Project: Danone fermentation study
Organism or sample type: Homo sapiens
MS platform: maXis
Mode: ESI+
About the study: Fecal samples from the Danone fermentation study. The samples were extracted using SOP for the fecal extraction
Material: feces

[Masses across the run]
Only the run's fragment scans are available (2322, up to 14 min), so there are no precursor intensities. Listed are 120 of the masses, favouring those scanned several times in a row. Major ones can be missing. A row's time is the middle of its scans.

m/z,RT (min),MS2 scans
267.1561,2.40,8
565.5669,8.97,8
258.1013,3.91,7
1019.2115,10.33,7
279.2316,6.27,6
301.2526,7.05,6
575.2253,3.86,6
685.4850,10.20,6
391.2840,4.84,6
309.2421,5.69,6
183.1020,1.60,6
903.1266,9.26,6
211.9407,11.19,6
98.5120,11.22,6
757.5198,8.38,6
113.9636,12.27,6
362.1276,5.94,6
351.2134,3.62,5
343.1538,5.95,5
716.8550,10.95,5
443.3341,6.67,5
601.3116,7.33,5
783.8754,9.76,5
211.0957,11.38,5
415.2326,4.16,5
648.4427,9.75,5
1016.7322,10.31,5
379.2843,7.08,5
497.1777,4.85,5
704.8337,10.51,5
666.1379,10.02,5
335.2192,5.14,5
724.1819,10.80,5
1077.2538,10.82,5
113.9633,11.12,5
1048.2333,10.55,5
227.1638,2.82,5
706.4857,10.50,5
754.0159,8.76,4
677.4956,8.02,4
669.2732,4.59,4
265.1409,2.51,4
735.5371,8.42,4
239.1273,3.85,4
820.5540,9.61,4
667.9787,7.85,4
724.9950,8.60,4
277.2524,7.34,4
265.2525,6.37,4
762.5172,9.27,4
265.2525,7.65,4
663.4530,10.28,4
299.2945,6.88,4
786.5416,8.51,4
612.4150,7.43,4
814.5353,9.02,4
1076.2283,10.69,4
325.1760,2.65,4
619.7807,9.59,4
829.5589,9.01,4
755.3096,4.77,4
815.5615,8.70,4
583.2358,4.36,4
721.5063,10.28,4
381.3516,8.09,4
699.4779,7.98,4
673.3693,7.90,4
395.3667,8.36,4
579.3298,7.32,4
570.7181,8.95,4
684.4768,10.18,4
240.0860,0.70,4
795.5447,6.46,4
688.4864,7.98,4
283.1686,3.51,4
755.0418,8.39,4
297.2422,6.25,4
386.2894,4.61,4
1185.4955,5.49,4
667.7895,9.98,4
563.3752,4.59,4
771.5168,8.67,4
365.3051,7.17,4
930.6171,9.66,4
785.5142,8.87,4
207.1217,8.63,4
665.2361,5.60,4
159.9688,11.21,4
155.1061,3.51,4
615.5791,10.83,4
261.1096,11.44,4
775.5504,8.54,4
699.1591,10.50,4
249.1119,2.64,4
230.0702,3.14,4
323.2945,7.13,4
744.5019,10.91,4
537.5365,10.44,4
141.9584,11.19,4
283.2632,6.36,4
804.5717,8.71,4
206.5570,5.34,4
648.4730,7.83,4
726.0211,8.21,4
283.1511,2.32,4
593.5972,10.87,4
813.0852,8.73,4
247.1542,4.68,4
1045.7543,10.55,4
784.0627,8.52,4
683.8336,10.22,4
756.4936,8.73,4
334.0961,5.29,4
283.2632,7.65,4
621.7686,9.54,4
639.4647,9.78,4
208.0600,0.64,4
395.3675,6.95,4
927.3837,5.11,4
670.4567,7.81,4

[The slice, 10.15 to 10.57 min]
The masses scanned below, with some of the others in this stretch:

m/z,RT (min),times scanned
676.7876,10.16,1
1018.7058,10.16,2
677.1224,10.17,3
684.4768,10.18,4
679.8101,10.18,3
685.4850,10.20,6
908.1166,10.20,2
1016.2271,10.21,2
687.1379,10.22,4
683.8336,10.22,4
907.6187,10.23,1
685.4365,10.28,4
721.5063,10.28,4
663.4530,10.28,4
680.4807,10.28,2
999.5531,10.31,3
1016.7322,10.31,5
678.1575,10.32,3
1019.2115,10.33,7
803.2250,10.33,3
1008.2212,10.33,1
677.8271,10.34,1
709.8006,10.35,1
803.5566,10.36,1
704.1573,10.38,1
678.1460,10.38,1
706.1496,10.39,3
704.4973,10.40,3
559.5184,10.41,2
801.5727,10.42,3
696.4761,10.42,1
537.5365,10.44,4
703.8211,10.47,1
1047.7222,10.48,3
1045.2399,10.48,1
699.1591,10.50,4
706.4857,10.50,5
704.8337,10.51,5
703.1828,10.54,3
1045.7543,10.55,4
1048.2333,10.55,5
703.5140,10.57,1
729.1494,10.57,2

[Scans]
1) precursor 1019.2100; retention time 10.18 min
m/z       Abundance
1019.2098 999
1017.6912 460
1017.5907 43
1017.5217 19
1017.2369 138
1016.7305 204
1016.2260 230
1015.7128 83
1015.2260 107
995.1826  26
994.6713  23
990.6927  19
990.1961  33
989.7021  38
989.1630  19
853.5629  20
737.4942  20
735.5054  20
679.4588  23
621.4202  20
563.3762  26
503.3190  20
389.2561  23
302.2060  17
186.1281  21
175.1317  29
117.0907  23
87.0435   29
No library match. Formula: undetermined. By mass alone: 117.0907 C6H13O2+, 87.0435 C4H7O2+.

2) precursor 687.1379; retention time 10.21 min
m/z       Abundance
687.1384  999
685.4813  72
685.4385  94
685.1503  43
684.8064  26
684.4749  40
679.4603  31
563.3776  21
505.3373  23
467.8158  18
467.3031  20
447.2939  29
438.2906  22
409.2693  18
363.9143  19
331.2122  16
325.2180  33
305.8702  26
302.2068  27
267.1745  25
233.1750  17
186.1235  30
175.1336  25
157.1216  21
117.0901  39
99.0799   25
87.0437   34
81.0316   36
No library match. Formula: undetermined. By mass alone: 157.1216 C9H17O2+, 99.0799 C6H11O+, 87.0437 C4H7O2+.

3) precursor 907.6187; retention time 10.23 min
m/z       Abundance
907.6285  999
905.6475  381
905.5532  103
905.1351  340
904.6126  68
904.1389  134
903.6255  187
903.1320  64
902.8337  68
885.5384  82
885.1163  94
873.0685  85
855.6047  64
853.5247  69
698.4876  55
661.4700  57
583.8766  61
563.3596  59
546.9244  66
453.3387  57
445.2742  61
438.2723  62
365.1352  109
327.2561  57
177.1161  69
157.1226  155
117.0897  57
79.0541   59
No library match. Formula: undetermined. By mass alone: 157.1226 C9H17O2+, 79.0541 C6H7+.

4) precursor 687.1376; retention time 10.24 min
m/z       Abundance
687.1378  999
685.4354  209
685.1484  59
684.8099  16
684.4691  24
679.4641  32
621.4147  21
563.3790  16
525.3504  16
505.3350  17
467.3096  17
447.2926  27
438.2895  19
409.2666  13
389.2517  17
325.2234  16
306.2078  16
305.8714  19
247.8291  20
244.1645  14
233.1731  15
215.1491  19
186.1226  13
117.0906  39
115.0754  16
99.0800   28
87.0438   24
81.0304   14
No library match. Formula: undetermined. By mass alone: 117.0906 C6H13O2+, 115.0754 C6H11O2+, 99.0800 C6H11O+, 87.0438 C4H7O2+.

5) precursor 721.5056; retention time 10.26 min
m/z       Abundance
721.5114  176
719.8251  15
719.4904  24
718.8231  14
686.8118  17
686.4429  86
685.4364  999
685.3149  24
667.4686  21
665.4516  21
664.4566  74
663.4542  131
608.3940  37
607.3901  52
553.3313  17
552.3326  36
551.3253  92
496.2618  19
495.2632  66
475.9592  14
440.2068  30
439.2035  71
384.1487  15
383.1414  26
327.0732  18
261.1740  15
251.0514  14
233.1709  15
Ion formula probably C44H70N2O4P+. Another ion of the same compound would help confirm this. Much of the strong signal is not assigned to this ion.

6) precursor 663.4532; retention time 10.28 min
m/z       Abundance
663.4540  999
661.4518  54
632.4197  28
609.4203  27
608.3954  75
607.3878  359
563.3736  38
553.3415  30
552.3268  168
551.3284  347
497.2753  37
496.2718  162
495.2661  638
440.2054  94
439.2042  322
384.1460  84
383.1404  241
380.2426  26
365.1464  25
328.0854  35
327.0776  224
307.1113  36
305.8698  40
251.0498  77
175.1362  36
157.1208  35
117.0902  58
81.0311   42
Neutral formula C42H63O4P ([M+H]+); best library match Tris(2,4-di-tert-butylphenyl)phosphate, SMILES CC(C)(C)c1cc(C(C)(C)C)ccc1OP(=O)(Oc1ccc(C(C)(C)C)cc1C(C)(C)C)Oc1ccc(C(C)(C)C)cc1C(C)(C)C.
Peak formulas, by exact mass:
  327.0776 C18H16O4P+
  383.1404 C22H24O4P+
  439.2042 C26H32O4P+
  495.2661 C30H40O4P+
  551.3284 C34H48O4P+
  607.3878 C38H56O4P+
  608.3954 C38H57O4P+•
  663.4540 C42H64O4P+ (precursor)

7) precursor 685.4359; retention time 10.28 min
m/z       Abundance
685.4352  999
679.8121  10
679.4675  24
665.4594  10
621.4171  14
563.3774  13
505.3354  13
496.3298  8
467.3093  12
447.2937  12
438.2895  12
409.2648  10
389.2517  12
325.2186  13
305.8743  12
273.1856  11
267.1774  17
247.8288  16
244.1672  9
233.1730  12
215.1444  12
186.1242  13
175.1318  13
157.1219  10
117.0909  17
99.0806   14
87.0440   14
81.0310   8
Appears at about the same time as scan 6, and together they fit one molecule, C42H63O4P, as [M+H]+ there and [M+Na]+ here. So this ion is probably C42H63NaO4P+.

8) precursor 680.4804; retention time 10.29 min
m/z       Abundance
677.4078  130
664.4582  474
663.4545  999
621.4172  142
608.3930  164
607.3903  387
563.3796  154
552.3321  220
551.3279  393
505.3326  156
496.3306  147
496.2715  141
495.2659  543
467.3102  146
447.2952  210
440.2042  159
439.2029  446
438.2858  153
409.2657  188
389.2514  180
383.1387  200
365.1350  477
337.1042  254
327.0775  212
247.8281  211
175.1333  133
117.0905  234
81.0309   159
Elutes with scan 6, and together they fit one molecule, C42H63O4P, as [M+H]+ there and [M+NH4]+ here. [M+NH4]+ of C42H63O4P, probably Tris(2,4-di-tert-butylphenyl)phosphate, CC(C)(C)c1ccc(OP(=O)(Oc2ccc(C(C)(C)C)cc2C(C)(C)C)Oc2ccc(C(C)(C)C)cc2C(C)(C)C)c(C(C)(C)C)c1. Confidence 0.73. Class: Organic phosphoric acids and derivatives. A better scan would help confirm this.
Peak formulas, by exact mass:
  327.0775 C18H16O4P+
  383.1387 C22H24O4P+
  439.2029 C26H32O4P+
  495.2659 C30H40O4P+
  505.3326 C29H48NO4P+•
  551.3279 C34H48O4P+
  607.3903 C38H56O4P+
  663.4545 C42H64O4P+
Possible structures for C42H63O4P [M+NH4]+ (probability):
  Tris(2,4-di-tert-butylphenyl)phosphate, CC(C)(C)c1ccc(OP(=O)(Oc2ccc(C(C)(C)C)cc2C(C)(C)C)Oc2ccc(C(C)(C)C)cc2C(C)(C)C)c(C(C)(C)C)c1 0.73
  something else 0.27

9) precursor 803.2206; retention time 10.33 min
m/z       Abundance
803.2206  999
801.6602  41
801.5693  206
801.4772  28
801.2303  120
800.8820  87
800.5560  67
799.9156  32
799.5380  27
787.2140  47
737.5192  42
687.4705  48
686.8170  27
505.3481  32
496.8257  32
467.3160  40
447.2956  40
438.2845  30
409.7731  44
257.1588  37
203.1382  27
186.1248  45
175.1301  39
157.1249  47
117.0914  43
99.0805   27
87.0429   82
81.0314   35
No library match. Formula: undetermined. By mass alone: 117.0914 C6H13O2+, 99.0805 C6H11O+.

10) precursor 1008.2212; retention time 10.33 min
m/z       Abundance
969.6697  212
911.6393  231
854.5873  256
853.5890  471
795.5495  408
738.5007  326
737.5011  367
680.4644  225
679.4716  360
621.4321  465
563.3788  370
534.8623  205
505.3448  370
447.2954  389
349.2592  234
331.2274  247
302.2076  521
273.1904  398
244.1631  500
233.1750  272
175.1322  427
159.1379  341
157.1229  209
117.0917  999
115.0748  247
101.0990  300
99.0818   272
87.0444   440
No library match. Formula: undetermined. By mass alone: 159.1379 C9H19O2+, 115.0748 C6H11O2+, 87.0444 C4H7O2+.

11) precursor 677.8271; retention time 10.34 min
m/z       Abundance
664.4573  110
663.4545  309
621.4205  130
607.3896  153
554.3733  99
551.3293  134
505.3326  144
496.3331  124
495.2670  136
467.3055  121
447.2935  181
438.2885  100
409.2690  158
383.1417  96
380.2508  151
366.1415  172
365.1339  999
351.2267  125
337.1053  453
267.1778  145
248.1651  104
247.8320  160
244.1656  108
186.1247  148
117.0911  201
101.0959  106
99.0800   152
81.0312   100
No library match. Formula: undetermined. By mass alone: 117.0911 C6H13O2+, 101.0959 C6H13O+, 99.0800 C6H11O+.

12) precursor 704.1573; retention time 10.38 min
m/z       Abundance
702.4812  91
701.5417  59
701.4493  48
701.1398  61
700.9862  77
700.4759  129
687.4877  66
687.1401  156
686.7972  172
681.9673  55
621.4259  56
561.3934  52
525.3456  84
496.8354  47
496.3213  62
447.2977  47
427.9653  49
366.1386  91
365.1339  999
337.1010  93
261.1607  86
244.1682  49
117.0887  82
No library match. Candidate ion formulas, none certain: C27H31FN3O18+ 0.98. If right, neutral C27H30FN3O18, [M+H]+. Assuming C27H31FN3O18+: assigned product ions: 261.1607 C12H22FN2O3+, 244.1682 C16H22NO+.

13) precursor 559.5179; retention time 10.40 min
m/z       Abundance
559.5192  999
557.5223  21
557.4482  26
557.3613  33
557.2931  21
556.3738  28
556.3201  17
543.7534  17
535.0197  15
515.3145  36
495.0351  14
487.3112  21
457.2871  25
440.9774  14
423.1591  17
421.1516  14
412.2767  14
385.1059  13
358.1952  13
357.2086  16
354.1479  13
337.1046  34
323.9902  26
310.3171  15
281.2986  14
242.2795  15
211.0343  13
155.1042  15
Composition C34H68N2NaO2+; not identified further. Another ion of the same compound would help confirm this.

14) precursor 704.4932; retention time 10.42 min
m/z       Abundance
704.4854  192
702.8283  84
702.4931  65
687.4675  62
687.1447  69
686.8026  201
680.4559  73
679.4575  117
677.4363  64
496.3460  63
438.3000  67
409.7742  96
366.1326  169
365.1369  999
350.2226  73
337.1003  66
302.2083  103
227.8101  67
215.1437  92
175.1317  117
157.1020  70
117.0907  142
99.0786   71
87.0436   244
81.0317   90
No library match. Formula: undetermined. By mass alone: 117.0907 C6H13O2+, 87.0436 C4H7O2+.

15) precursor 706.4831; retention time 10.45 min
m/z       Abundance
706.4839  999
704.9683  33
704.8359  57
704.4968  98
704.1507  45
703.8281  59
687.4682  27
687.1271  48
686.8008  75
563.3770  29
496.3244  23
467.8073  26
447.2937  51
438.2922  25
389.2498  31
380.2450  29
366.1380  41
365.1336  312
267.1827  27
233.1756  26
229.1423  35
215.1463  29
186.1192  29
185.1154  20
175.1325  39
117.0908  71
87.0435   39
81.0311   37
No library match. Formula: undetermined. By mass alone: 117.0908 C6H13O2+, 87.0435 C4H7O2+.

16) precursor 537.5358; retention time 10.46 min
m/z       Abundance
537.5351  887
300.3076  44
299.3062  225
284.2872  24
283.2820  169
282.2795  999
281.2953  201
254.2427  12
Tentatively N-[2-(hexadecanoylamino)ethyl]hexadecanamide, CCCCCCCCCCCCCCCC(=O)NCCNC(=O)CCCCCCCCCCCCCCC or a related isomer (C34H68N2O2, [M+H]+). Confidence 0.68.
Peak formulas, by exact mass:
  281.2953 C18H37N2+
  282.2795 C18H36NO+
  299.3062 C18H39N2O+
  537.5351 C34H69N2O2+ (precursor)

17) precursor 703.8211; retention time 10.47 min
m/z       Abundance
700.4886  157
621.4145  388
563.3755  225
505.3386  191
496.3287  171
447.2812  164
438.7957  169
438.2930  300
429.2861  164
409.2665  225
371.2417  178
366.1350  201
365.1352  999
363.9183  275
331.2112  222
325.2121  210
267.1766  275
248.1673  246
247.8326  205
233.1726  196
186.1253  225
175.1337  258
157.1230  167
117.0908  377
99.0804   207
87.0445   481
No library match. Formula: undetermined. By mass alone: 117.0908 C6H13O2+, 99.0804 C6H11O+, 87.0445 C4H7O2+.

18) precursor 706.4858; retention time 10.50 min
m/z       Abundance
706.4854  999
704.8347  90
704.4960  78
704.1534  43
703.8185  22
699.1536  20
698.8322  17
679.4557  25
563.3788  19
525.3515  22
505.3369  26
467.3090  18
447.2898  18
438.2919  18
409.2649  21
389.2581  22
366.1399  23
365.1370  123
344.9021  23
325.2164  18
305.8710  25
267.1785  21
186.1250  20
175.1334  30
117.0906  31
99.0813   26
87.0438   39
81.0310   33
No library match. Formula: undetermined. By mass alone: 117.0906 C6H13O2+, 87.0438 C4H7O2+.

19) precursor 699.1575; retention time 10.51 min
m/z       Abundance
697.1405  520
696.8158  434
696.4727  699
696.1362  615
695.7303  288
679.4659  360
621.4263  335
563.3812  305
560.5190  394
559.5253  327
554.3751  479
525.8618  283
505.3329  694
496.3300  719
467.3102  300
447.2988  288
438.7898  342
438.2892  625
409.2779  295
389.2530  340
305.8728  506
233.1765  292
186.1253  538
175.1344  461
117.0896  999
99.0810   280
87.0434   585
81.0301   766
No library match. Formula: undetermined. By mass alone: 87.0434 C4H7O2+.

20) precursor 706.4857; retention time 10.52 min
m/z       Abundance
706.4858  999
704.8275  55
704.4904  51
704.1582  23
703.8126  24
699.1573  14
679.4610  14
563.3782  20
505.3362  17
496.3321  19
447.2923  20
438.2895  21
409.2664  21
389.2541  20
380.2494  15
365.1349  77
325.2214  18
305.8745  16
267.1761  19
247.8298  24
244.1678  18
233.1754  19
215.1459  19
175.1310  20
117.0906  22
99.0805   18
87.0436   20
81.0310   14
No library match. Formula: undetermined. By mass alone: 117.0906 C6H13O2+, 99.0805 C6H11O+, 87.0436 C4H7O2+.

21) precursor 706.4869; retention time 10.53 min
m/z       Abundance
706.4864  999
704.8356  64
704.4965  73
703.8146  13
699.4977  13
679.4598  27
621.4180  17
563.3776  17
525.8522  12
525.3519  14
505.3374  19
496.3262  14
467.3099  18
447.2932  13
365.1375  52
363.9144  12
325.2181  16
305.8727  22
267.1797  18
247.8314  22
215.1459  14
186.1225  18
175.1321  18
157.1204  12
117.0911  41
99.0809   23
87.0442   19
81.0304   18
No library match. Formula: undetermined. By mass alone: 117.0911 C6H13O2+, 87.0442 C4H7O2+.

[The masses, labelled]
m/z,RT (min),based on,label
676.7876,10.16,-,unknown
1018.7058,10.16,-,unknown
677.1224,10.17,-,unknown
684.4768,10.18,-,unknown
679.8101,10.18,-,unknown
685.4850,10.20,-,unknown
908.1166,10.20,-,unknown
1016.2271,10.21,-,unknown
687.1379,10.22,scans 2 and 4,unknown
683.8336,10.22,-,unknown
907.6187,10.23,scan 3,unknown
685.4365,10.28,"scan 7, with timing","probably [M+Na]+ of the molecule that gives 663.4530 (putatively Tris(2,4-di-tert-butylphenyl)phosphate), usually a lab contaminant"
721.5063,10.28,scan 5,tentatively C44H70N2O4P+ (the spectrum may be mixed)
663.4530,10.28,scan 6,"putatively Tris(2,4-di-tert-butylphenyl)phosphate, C42H63O4P [M+H]+, usually a lab contaminant"
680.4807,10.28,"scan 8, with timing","probably [M+NH4]+ of the molecule that gives 663.4530 (putatively Tris(2,4-di-tert-butylphenyl)phosphate), usually a lab contaminant"
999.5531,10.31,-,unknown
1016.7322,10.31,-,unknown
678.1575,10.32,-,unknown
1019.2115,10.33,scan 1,unknown
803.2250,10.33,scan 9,unknown
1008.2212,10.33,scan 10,unknown
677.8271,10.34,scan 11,unknown
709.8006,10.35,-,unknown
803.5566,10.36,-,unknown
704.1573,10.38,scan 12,unknown
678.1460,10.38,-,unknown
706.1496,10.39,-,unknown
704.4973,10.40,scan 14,unknown
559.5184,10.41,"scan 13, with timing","probably [M+Na]+ of the molecule that gives 537.5365 (tentatively N-[2-(hexadecanoylamino)ethyl]hexadecanamide or an isomer), usually a lab contaminant"
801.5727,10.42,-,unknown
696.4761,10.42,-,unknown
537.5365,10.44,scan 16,"tentatively N-[2-(hexadecanoylamino)ethyl]hexadecanamide or an isomer, C34H68N2O2 [M+H]+, usually a lab contaminant"
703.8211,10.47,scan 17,unknown
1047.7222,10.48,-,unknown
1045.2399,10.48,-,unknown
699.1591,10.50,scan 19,unknown
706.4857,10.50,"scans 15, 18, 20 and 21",unknown
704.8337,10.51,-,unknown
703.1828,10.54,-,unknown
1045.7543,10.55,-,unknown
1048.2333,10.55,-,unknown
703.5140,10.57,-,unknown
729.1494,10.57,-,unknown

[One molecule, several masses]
- At 10.28 min, 3 masses probably come from one molecule, putatively Tris(2,4-di-tert-butylphenyl)phosphate (C42H63O4P), usually a lab contaminant: 663.4530 [M+H]+, 685.4365 [M+Na]+ and 680.4807 [M+NH4]+.
- At 10.44 min, 2 masses probably come from one molecule, tentatively N-[2-(hexadecanoylamino)ethyl]hexadecanamide or an isomer (C34H68N2O2), usually a lab contaminant: 537.5365 [M+H]+ and 559.5184 [M+Na]+.